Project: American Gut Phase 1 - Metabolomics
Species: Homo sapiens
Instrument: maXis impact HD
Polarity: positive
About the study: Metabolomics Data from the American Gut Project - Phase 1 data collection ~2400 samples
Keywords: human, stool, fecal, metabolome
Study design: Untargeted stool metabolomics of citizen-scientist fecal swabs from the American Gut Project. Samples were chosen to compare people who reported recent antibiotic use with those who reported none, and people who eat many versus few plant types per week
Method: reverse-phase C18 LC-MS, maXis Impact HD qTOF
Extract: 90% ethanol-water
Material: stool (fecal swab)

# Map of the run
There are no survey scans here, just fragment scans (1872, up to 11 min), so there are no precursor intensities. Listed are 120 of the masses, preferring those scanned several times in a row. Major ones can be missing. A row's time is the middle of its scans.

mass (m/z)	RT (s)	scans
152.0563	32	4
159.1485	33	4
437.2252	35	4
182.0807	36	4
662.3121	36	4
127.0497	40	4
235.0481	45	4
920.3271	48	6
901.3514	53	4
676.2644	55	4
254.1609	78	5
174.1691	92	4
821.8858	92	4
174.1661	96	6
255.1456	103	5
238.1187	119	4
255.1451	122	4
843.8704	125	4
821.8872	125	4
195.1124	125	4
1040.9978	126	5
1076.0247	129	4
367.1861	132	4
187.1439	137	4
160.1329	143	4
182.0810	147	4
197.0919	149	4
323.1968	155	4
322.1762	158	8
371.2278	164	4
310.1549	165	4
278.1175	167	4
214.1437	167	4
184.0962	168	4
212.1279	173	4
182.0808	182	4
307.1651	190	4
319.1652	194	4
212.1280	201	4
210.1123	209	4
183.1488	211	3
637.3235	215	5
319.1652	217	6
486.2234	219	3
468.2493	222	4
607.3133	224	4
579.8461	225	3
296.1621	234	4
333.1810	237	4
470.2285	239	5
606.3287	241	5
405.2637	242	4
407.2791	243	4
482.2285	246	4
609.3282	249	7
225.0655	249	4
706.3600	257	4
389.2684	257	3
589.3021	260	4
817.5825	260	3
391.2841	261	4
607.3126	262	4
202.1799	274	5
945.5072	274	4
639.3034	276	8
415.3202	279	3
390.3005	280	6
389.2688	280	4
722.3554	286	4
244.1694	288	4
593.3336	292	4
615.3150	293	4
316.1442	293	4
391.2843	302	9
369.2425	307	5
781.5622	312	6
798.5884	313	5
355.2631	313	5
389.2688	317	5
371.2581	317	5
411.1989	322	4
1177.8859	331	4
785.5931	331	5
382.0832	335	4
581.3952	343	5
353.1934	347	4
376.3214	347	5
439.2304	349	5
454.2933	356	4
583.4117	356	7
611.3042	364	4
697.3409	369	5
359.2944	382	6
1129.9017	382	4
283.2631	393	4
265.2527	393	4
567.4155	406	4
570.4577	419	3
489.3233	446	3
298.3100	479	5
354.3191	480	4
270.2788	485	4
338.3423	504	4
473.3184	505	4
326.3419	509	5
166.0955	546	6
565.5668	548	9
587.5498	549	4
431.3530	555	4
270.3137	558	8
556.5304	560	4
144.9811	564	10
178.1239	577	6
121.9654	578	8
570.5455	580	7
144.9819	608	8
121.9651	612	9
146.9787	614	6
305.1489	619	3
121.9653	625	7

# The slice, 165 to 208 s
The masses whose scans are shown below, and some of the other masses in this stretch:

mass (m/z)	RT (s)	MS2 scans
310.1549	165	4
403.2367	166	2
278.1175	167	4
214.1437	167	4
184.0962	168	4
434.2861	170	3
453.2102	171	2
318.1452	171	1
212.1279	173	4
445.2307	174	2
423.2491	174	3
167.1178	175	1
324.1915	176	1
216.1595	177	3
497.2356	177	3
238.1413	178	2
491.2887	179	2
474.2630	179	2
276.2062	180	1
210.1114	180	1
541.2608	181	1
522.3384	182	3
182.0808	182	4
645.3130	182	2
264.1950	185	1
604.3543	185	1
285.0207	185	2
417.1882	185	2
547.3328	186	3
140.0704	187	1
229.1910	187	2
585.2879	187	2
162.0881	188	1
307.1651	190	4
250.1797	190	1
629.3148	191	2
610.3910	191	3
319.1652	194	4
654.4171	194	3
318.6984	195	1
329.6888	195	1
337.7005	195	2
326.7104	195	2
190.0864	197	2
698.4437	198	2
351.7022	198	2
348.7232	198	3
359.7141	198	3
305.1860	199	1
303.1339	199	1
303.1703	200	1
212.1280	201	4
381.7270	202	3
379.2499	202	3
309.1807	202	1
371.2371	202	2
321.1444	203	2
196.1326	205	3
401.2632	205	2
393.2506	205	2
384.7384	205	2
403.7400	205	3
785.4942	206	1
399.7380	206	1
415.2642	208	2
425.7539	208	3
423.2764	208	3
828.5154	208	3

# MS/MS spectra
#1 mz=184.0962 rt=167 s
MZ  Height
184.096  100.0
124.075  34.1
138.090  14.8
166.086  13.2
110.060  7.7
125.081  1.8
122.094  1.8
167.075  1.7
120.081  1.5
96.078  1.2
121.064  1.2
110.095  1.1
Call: Likely formula C9H13NO3 ([M+H]+, ion C9H14NO3+).
Peak assignments: 110.060 = C6H8NO+ (loss of C3H6O2) | 120.081 = C8H10N+ (loss of CH2O2 + H2O) | 124.075 = C7H10NO+ (loss of C2H4O2) | 138.090 = C8H12NO+ (loss of CH2O2) | 166.086 = C9H12NO2+ (loss of H2O) | 184.096 = C9H14NO3+ precursor
Ranked candidates for C9H13NO3 [M+H]+: 0.07 CC1(C)OC(=O)C2C(=O)NCCC21 | 0.04 O=C(O)CC12CCCN1C(=O)CC2 (in silico) | 0.89 other

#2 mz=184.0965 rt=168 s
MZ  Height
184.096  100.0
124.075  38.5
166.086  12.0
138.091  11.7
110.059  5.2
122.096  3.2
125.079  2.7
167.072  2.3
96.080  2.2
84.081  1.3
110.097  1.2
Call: Likely formula C9H13NO3 ([M+H]+, ion C9H14NO3+).
Peak assignments: 96.080 = C6H10N+ (loss of C3H4O3) | 110.059 = C6H8NO+ (loss of C3H6O2) | 122.096 = C8H12N+ (loss of CH2O3) | 124.075 = C7H10NO+ (loss of C2H4O2) | 138.091 = C8H12NO+ (loss of CH2O2) | 166.086 = C9H12NO2+ (loss of H2O) | 184.096 = C9H14NO3+ precursor
Ranked candidates for C9H13NO3 [M+H]+: 0.07 CC1(C)OC(=O)C2C(=O)NCCC21 | 0.04 O=C(O)CC12CCCN1C(=O)CC2 (in silico) | 0.89 other

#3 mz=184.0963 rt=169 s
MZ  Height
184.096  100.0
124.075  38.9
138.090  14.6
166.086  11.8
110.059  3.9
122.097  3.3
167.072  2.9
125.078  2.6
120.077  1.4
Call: Likely formula C9H13NO3 ([M+H]+, ion C9H14NO3+).
Peak assignments: 110.059 = C6H8NO+ (loss of C3H6O2) | 122.097 = C8H12N+ (loss of CH2O3) | 124.075 = C7H10NO+ (loss of C2H4O2) | 138.090 = C8H12NO+ (loss of CH2O2) | 166.086 = C9H12NO2+ (loss of H2O) | 184.096 = C9H14NO3+ precursor
Ranked candidates for C9H13NO3 [M+H]+: 0.07 CC1(C)OC(=O)C2C(=O)NCCC21 | 0.04 O=C(O)CC12CCCN1C(=O)CC2 (in silico) | 0.89 other

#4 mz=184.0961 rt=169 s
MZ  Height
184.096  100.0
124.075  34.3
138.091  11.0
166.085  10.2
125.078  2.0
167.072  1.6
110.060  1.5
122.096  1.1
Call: Likely formula C9H13NO3 ([M+H]+, ion C9H14NO3+).
Peak assignments: 110.060 = C6H8NO+ (loss of C3H6O2) | 124.075 = C7H10NO+ (loss of C2H4O2) | 138.091 = C8H12NO+ (loss of CH2O2) | 166.085 = C9H12NO2+ (loss of H2O) | 184.096 = C9H14NO3+ precursor
Ranked candidates for C9H13NO3 [M+H]+: 0.07 CC1(C)OC(=O)C2C(=O)NCCC21 | 0.04 O=C(O)CC12CCCN1C(=O)CC2 (in silico) | 0.89 other

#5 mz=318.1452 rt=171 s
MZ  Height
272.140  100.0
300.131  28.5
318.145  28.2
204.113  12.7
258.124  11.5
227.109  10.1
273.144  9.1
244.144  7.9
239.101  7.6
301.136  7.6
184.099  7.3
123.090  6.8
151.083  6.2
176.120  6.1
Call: Likely formula C16H19N3O4 ([M+H]+, ion C16H20N3O4+).
Peak assignments: 123.090 = C7H11N2+ | 204.113 = C11H14N3O+ | 239.101 = C11H15N2O4+ (loss of C5H5N) | 244.144 = C14H18N3O+ (loss of C2H2O3) | 258.124 = C14H16N3O2+ (loss of C2H4O2) | 272.140 = C15H18N3O2+ (loss of CH2O2) | 318.145 = C16H20N3O4+ precursor

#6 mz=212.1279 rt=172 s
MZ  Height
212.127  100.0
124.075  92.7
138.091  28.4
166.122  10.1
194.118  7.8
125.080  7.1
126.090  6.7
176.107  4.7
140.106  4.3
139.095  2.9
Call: Ion formula C11H18NO3+; adduct and structure open.
Peak assignments: 124.075 = C7H10NO+ (loss of C4H8O2) | 138.091 = C8H12NO+ (loss of C3H6O2) | 140.106 = C8H14NO+ (loss of C3H4O2) | 166.122 = C10H16NO+ (loss of CH2O2) | 176.107 = C11H14NO+ (loss of 2 H2O) | 212.127 = C11H18NO3+ precursor

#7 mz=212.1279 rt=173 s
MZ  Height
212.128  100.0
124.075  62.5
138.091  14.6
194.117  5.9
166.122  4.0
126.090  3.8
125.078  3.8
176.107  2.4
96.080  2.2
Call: Ion formula C11H18NO3+; adduct and structure open.
Peak assignments: 124.075 = C7H10NO+ (loss of C4H8O2) | 126.090 = C7H12NO+ (loss of C4H6O2) | 138.091 = C8H12NO+ (loss of C3H6O2) | 166.122 = C10H16NO+ (loss of CH2O2) | 194.117 = C11H16NO2+ (loss of H2O) | 212.128 = C11H18NO3+ precursor

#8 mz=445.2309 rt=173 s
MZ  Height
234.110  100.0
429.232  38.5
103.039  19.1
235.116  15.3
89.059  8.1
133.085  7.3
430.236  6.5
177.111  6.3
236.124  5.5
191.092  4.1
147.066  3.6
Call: Ion formula C22H34N2NaO6+; adduct and structure open.
Peak assignments: 103.039 = C4H7O3+ | 234.110 = C11H17NNaO3+

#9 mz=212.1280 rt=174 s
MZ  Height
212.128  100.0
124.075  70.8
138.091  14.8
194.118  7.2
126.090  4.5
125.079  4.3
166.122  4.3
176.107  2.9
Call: Ion formula C11H18NO3+; adduct and structure open.
Peak assignments: 124.075 = C7H10NO+ (loss of C4H8O2) | 138.091 = C8H12NO+ (loss of C3H6O2) | 166.122 = C10H16NO+ (loss of CH2O2) | 176.107 = C11H14NO+ (loss of 2 H2O) | 194.118 = C11H16NO2+ (loss of H2O) | 212.128 = C11H18NO3+ precursor

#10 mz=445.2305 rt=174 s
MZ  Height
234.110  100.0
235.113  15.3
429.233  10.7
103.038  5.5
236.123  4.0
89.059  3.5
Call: Ion formula C22H34N2NaO6+; adduct and structure open.
Peak assignments: 103.038 = C4H7O3+ | 234.110 = C11H17NNaO3+

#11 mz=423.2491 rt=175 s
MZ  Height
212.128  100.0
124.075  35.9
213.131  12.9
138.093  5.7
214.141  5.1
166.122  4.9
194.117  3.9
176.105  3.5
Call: Ion formula C22H35N2O6+; adduct and structure open. Another ion of the same compound would help confirm this.
Peak assignments: 124.075 = C7H10NO+ | 166.122 = C10H16NO+ | 212.128 = C11H18NO3+

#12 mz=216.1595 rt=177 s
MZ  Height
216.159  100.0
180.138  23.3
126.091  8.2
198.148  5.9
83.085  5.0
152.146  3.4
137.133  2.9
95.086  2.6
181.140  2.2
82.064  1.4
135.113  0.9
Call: Ion formula C11H22NO3+; adduct and structure open.
Peak assignments: 82.064 = C5H8N+ | 83.085 = C6H11+ | 95.086 = C7H11+ | 126.091 = C7H12NO+ (loss of C4H10O2) | 137.133 = C10H17+ (loss of CH5NO3) | 180.138 = C11H18NO+ (loss of 2 H2O) | 198.148 = C11H20NO2+ (loss of H2O) | 216.159 = C11H22NO3+ precursor

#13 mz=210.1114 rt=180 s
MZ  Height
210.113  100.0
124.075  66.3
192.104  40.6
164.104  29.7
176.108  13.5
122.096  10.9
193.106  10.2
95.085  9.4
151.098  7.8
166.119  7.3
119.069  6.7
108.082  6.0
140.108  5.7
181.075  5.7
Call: Tentative composition C11H16NO3+.

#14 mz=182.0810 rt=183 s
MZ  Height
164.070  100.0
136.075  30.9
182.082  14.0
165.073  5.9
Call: Ion formula C9H12NO3+; adduct and structure open.
Peak assignments: 136.075 = C8H10NO+ (loss of CH2O2) | 164.070 = C9H10NO2+ (loss of H2O) | 182.082 = C9H12NO3+ precursor

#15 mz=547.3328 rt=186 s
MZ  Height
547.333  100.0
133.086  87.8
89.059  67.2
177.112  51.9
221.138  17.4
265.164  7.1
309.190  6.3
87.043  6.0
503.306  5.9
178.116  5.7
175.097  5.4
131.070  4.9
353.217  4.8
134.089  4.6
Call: Ion formula C24H51O13+; adduct and structure open. Likely class: Organooxygen compounds.
Peak assignments: 87.043 = C4H7O2+ | 89.059 = C4H9O2+ | 131.070 = C6H11O3+ | 133.086 = C6H13O3+ | 175.097 = C8H15O4+ | 177.112 = C8H17O4+ | 221.138 = C10H21O5+ | 265.164 = C12H25O6+ | 309.190 = C14H29O7+ | 353.217 = C16H33O8+ | 503.306 = C22H47O12+ (loss of C2H4O) | 547.333 = C24H51O13+ precursor

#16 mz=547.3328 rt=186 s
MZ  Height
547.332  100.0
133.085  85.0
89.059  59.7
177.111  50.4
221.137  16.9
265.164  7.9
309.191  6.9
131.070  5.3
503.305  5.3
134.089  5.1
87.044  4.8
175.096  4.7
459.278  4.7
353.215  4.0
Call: Ion formula C24H51O13+; adduct and structure open. Likely class: Organooxygen compounds.
Peak assignments: 87.044 = C4H7O2+ | 89.059 = C4H9O2+ | 131.070 = C6H11O3+ | 133.085 = C6H13O3+ | 175.096 = C8H15O4+ | 177.111 = C8H17O4+ | 221.137 = C10H21O5+ | 265.164 = C12H25O6+ | 309.191 = C14H29O7+ | 353.215 = C16H33O8+ | 459.278 = C20H43O11+ (loss of C4H8O2) | 503.305 = C22H47O12+ (loss of C2H4O) | 547.332 = C24H51O13+ precursor

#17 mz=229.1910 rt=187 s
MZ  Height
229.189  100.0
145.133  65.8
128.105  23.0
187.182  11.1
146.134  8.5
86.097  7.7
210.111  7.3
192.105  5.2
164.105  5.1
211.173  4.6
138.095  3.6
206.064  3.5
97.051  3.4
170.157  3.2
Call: Likely formula C12H24N2O2 ([M+H]+, ion C12H25N2O2+).
Peak assignments: 86.097 = C5H12N+ | 145.133 = C7H17N2O+ (loss of C5H8O) | 229.189 = C12H25N2O2+ precursor
Ranked candidates for C12H24N2O2 [M+H]+: 0.08 CCCCC(=O)NCCCCCNC(C)=O (in silico) | 0.06 CC(=O)NCCCCCNC(=O)CC(C)C (in silico) | 0.03 CCC(C)C(=O)NCCCCCNC(C)=O (in silico) | 0.83 other

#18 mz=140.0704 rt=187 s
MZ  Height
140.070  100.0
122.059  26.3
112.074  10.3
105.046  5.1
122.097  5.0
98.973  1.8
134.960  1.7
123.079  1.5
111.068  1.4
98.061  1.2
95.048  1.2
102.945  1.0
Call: Likely formula C7H9NO2 ([M+H]+, ion C7H10NO2+).
Peak assignments: 95.048 = C6H7O+ (loss of CH3NO) | 122.059 = C7H8NO+ (loss of H2O) | 140.070 = C7H10NO2+ precursor
Ranked candidates for C7H9NO2 [M+H]+: 0.29 deferiprone, Cc1c(O)c(=O)ccn1C | 0.03 Dimethyl-3-hydroxypyrid-4-one, CC1=CN=C(C)C(O)C1=O | 0.68 other

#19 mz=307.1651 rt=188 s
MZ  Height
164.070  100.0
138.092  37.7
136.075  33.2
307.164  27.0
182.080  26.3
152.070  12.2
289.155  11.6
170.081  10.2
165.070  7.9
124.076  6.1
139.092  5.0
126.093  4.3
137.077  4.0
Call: Ion formula C16H23N2O4+; adduct and structure open.
Peak assignments: 124.076 = C7H10NO+ | 136.075 = C8H10NO+ | 138.092 = C8H12NO+ | 152.070 = C8H10NO2+ | 164.070 = C9H10NO2+ | 165.070 = C13H9+ | 170.081 = C8H12NO3+ | 182.080 = C9H12NO3+ | 289.155 = C16H21N2O3+ (loss of H2O) | 307.164 = C16H23N2O4+ precursor

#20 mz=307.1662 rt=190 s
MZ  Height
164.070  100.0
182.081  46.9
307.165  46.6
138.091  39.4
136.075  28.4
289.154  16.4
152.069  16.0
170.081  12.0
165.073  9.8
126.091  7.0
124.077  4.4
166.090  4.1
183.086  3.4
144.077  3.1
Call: Ion formula C16H23N2O4+; adduct and structure open.
Peak assignments: 126.091 = C7H12NO+ | 136.075 = C8H10NO+ | 138.091 = C8H12NO+ | 152.069 = C8H10NO2+ | 164.070 = C9H10NO2+ | 170.081 = C8H12NO3+ | 182.081 = C9H12NO3+ | 289.154 = C16H21N2O3+ (loss of H2O) | 307.165 = C16H23N2O4+ precursor

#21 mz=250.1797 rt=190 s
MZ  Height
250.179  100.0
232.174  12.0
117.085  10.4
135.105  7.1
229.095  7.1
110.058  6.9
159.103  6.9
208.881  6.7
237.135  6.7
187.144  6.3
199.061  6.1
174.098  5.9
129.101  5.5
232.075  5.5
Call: Tentative composition C15H24NO2+.

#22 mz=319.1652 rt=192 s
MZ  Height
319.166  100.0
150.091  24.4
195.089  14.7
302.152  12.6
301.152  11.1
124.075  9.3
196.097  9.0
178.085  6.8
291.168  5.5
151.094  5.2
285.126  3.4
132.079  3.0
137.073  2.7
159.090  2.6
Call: Ion formula C17H23N2O4+; adduct and structure open.
Peak assignments: 124.075 = C7H10NO+ | 150.091 = C9H12NO+ | 178.085 = C10H12NO2+ | 195.089 = C10H13NO3+• | 196.097 = C10H14NO3+ | 291.168 = C16H23N2O3+ (loss of CO) | 301.152 = C17H21N2O3+ (loss of H2O) | 319.166 = C17H23N2O4+ precursor

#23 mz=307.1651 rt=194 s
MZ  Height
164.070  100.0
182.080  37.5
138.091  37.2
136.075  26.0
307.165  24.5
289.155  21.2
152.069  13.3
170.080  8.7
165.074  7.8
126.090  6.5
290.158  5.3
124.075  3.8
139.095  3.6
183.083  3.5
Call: Ion formula C16H23N2O4+; adduct and structure open.
Peak assignments: 126.090 = C7H12NO+ | 136.075 = C8H10NO+ | 138.091 = C8H12NO+ | 152.069 = C8H10NO2+ | 164.070 = C9H10NO2+ | 170.080 = C8H12NO3+ | 182.080 = C9H12NO3+ | 289.155 = C16H21N2O3+ (loss of H2O) | 307.165 = C16H23N2O4+ precursor

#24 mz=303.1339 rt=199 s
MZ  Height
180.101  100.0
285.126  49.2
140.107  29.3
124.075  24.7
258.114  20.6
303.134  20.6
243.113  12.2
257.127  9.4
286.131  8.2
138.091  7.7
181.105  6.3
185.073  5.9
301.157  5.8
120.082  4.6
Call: Ion formula C16H19N2O4+; adduct and structure open.
Peak assignments: 124.075 = C7H10NO+ | 138.091 = C8H12NO+ | 140.107 = C8H14NO+ | 180.101 = C10H14NO2+ | 243.113 = C14H15N2O2+ (loss of C2H4O2) | 257.127 = C15H17N2O2+ (loss of CH2O2) | 303.134 = C16H19N2O4+ precursor

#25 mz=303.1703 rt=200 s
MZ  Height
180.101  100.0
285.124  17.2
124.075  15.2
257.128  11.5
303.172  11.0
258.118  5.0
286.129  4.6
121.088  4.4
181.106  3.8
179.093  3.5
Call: Tentative composition C17H23N2O3+.
Peak assignments: 124.075 = C7H10NO+ | 180.101 = C10H14NO2+ | 257.128 = C15H17N2O2+ (loss of C2H6O) | 303.172 = C17H23N2O3+ precursor

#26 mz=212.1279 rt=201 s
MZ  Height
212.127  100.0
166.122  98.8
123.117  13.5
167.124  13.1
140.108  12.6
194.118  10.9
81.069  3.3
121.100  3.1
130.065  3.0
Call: Likely formula C11H17NO3 ([M+H]+, ion C11H18NO3+). Likely class: Carboxylic acids and derivatives. This scan alone may not settle the call.
Peak assignments: 123.117 = C9H15+ (loss of C2H3NO3) | 140.108 = C8H14NO+ (loss of C3H4O2) | 166.122 = C10H16NO+ (loss of CH2O2) | 212.127 = C11H18NO3+ precursor

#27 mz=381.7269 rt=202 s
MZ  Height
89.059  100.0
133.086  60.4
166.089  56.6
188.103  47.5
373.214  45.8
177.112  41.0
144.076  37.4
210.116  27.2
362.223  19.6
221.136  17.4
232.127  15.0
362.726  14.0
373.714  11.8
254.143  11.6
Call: By mass alone: 144.076 C5H10N3O2+, 133.086 C6H13O3+, 89.059 C4H9O2+.

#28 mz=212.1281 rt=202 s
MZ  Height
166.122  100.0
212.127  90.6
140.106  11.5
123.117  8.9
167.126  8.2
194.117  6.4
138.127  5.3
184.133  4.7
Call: Ion formula C11H18NO3+; adduct and structure open.
Peak assignments: 123.117 = C9H15+ (loss of C2H3NO3) | 138.127 = C9H16N+ (loss of C2H2O3) | 140.106 = C8H14NO+ (loss of C3H4O2) | 166.122 = C10H16NO+ (loss of CH2O2) | 184.133 = C10H18NO2+ (loss of CO) | 194.117 = C11H16NO2+ (loss of H2O) | 212.127 = C11H18NO3+ precursor

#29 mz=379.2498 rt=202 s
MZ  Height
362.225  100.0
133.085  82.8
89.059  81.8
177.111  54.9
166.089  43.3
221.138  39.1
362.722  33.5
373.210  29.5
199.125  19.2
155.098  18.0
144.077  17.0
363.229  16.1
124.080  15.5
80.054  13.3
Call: Tentative composition C22H35O5+. This scan alone may not settle the call.

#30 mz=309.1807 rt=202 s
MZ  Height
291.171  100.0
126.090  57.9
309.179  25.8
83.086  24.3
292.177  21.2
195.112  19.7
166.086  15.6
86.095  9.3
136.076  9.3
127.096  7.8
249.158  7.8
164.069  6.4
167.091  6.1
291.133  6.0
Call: Likely formula C16H24N2O4 ([M+H]+, ion C16H25N2O4+). This scan alone may not settle the call.
Peak assignments: 86.095 = C5H12N+ | 136.076 = C8H10NO+ | 166.086 = C9H12NO2+ | 195.112 = C10H15N2O2+ | 291.171 = C16H23N2O3+ (loss of H2O) | 309.179 = C16H25N2O4+ precursor

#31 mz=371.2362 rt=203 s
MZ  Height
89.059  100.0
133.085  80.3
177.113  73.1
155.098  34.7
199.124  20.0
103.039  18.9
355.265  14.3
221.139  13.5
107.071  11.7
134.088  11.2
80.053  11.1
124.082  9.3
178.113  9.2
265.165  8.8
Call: By mass alone: 103.039 C4H7O3+, 89.059 C4H9O2+.

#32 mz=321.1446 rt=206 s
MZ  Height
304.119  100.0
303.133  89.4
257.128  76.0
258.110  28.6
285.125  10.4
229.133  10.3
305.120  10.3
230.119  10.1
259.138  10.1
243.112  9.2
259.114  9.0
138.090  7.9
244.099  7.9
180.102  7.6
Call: Ion formula C16H21N2O5+; adduct and structure open.
Peak assignments: 138.090 = C8H12NO+ | 180.102 = C10H14NO2+ | 229.133 = C14H17N2O+ (loss of C2H4O4) | 243.112 = C14H15N2O2+ (loss of C2H6O3) | 257.128 = C15H17N2O2+ (loss of CH2O2 + H2O) | 303.133 = C16H19N2O4+ (loss of H2O) | 304.119 = C16H18NO5+ (loss of NH3)

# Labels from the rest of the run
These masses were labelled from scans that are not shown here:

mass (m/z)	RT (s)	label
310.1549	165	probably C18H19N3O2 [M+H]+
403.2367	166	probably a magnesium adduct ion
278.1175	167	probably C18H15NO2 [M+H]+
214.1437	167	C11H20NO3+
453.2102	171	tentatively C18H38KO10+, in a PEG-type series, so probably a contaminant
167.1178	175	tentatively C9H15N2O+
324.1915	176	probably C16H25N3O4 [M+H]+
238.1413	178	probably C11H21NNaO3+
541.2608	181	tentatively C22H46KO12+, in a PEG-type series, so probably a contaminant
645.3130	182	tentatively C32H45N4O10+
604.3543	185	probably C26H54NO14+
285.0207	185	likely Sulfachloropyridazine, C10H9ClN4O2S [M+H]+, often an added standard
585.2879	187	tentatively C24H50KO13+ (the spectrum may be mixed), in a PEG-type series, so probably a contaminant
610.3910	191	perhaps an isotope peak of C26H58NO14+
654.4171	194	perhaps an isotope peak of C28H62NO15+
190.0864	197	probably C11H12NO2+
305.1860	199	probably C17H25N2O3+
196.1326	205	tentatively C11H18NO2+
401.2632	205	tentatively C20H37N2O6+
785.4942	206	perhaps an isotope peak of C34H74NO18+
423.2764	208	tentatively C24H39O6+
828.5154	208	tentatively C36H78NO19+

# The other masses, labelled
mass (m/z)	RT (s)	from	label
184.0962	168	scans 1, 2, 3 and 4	probably C9H13NO3 [M+H]+
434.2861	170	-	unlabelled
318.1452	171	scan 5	probably C16H19N3O4 [M+H]+
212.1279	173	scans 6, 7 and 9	C11H18NO3+
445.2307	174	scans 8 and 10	C22H34N2NaO6+
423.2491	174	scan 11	probably C22H35N2O6+
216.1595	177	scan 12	C11H22NO3+
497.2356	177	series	likely an ethoxylated polymer, in a series 44.026 Da apart in neutral mass
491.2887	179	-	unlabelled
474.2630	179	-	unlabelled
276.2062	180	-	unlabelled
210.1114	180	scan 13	tentatively C11H16NO3+
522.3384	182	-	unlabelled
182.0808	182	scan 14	C9H12NO3+
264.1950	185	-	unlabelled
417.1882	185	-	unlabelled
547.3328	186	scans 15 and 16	C24H51O13+
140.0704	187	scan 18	probably C7H9NO2 [M+H]+
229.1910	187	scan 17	probably C12H24N2O2 [M+H]+
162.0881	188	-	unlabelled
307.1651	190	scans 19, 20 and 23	C16H23N2O4+
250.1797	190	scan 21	tentatively C15H24NO2+
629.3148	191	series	likely an ethoxylated polymer, in a series 44.026 Da apart in neutral mass
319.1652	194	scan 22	C17H23N2O4+
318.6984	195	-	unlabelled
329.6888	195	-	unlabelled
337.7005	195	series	likely an ethoxylated polymer, in a series 44.026 Da apart in neutral mass
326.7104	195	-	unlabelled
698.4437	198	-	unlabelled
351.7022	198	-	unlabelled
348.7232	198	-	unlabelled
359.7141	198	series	likely an ethoxylated polymer, in a series 44.026 Da apart in neutral mass
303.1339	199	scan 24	C16H19N2O4+
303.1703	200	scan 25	tentatively C17H23N2O3+
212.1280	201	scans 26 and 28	probably C11H17NO3 [M+H]+
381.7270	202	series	likely an ethoxylated polymer, in a series 44.026 Da apart in neutral mass
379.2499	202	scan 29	tentatively C22H35O5+
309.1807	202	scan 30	probably C16H24N2O4 [M+H]+
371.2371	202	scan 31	unlabelled
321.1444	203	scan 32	C16H21N2O5+
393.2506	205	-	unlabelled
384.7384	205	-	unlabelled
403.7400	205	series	likely an ethoxylated polymer, in a series 44.026 Da apart in neutral mass
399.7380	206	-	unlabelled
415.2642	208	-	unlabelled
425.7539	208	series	likely an ethoxylated polymer, in a series 44.026 Da apart in neutral mass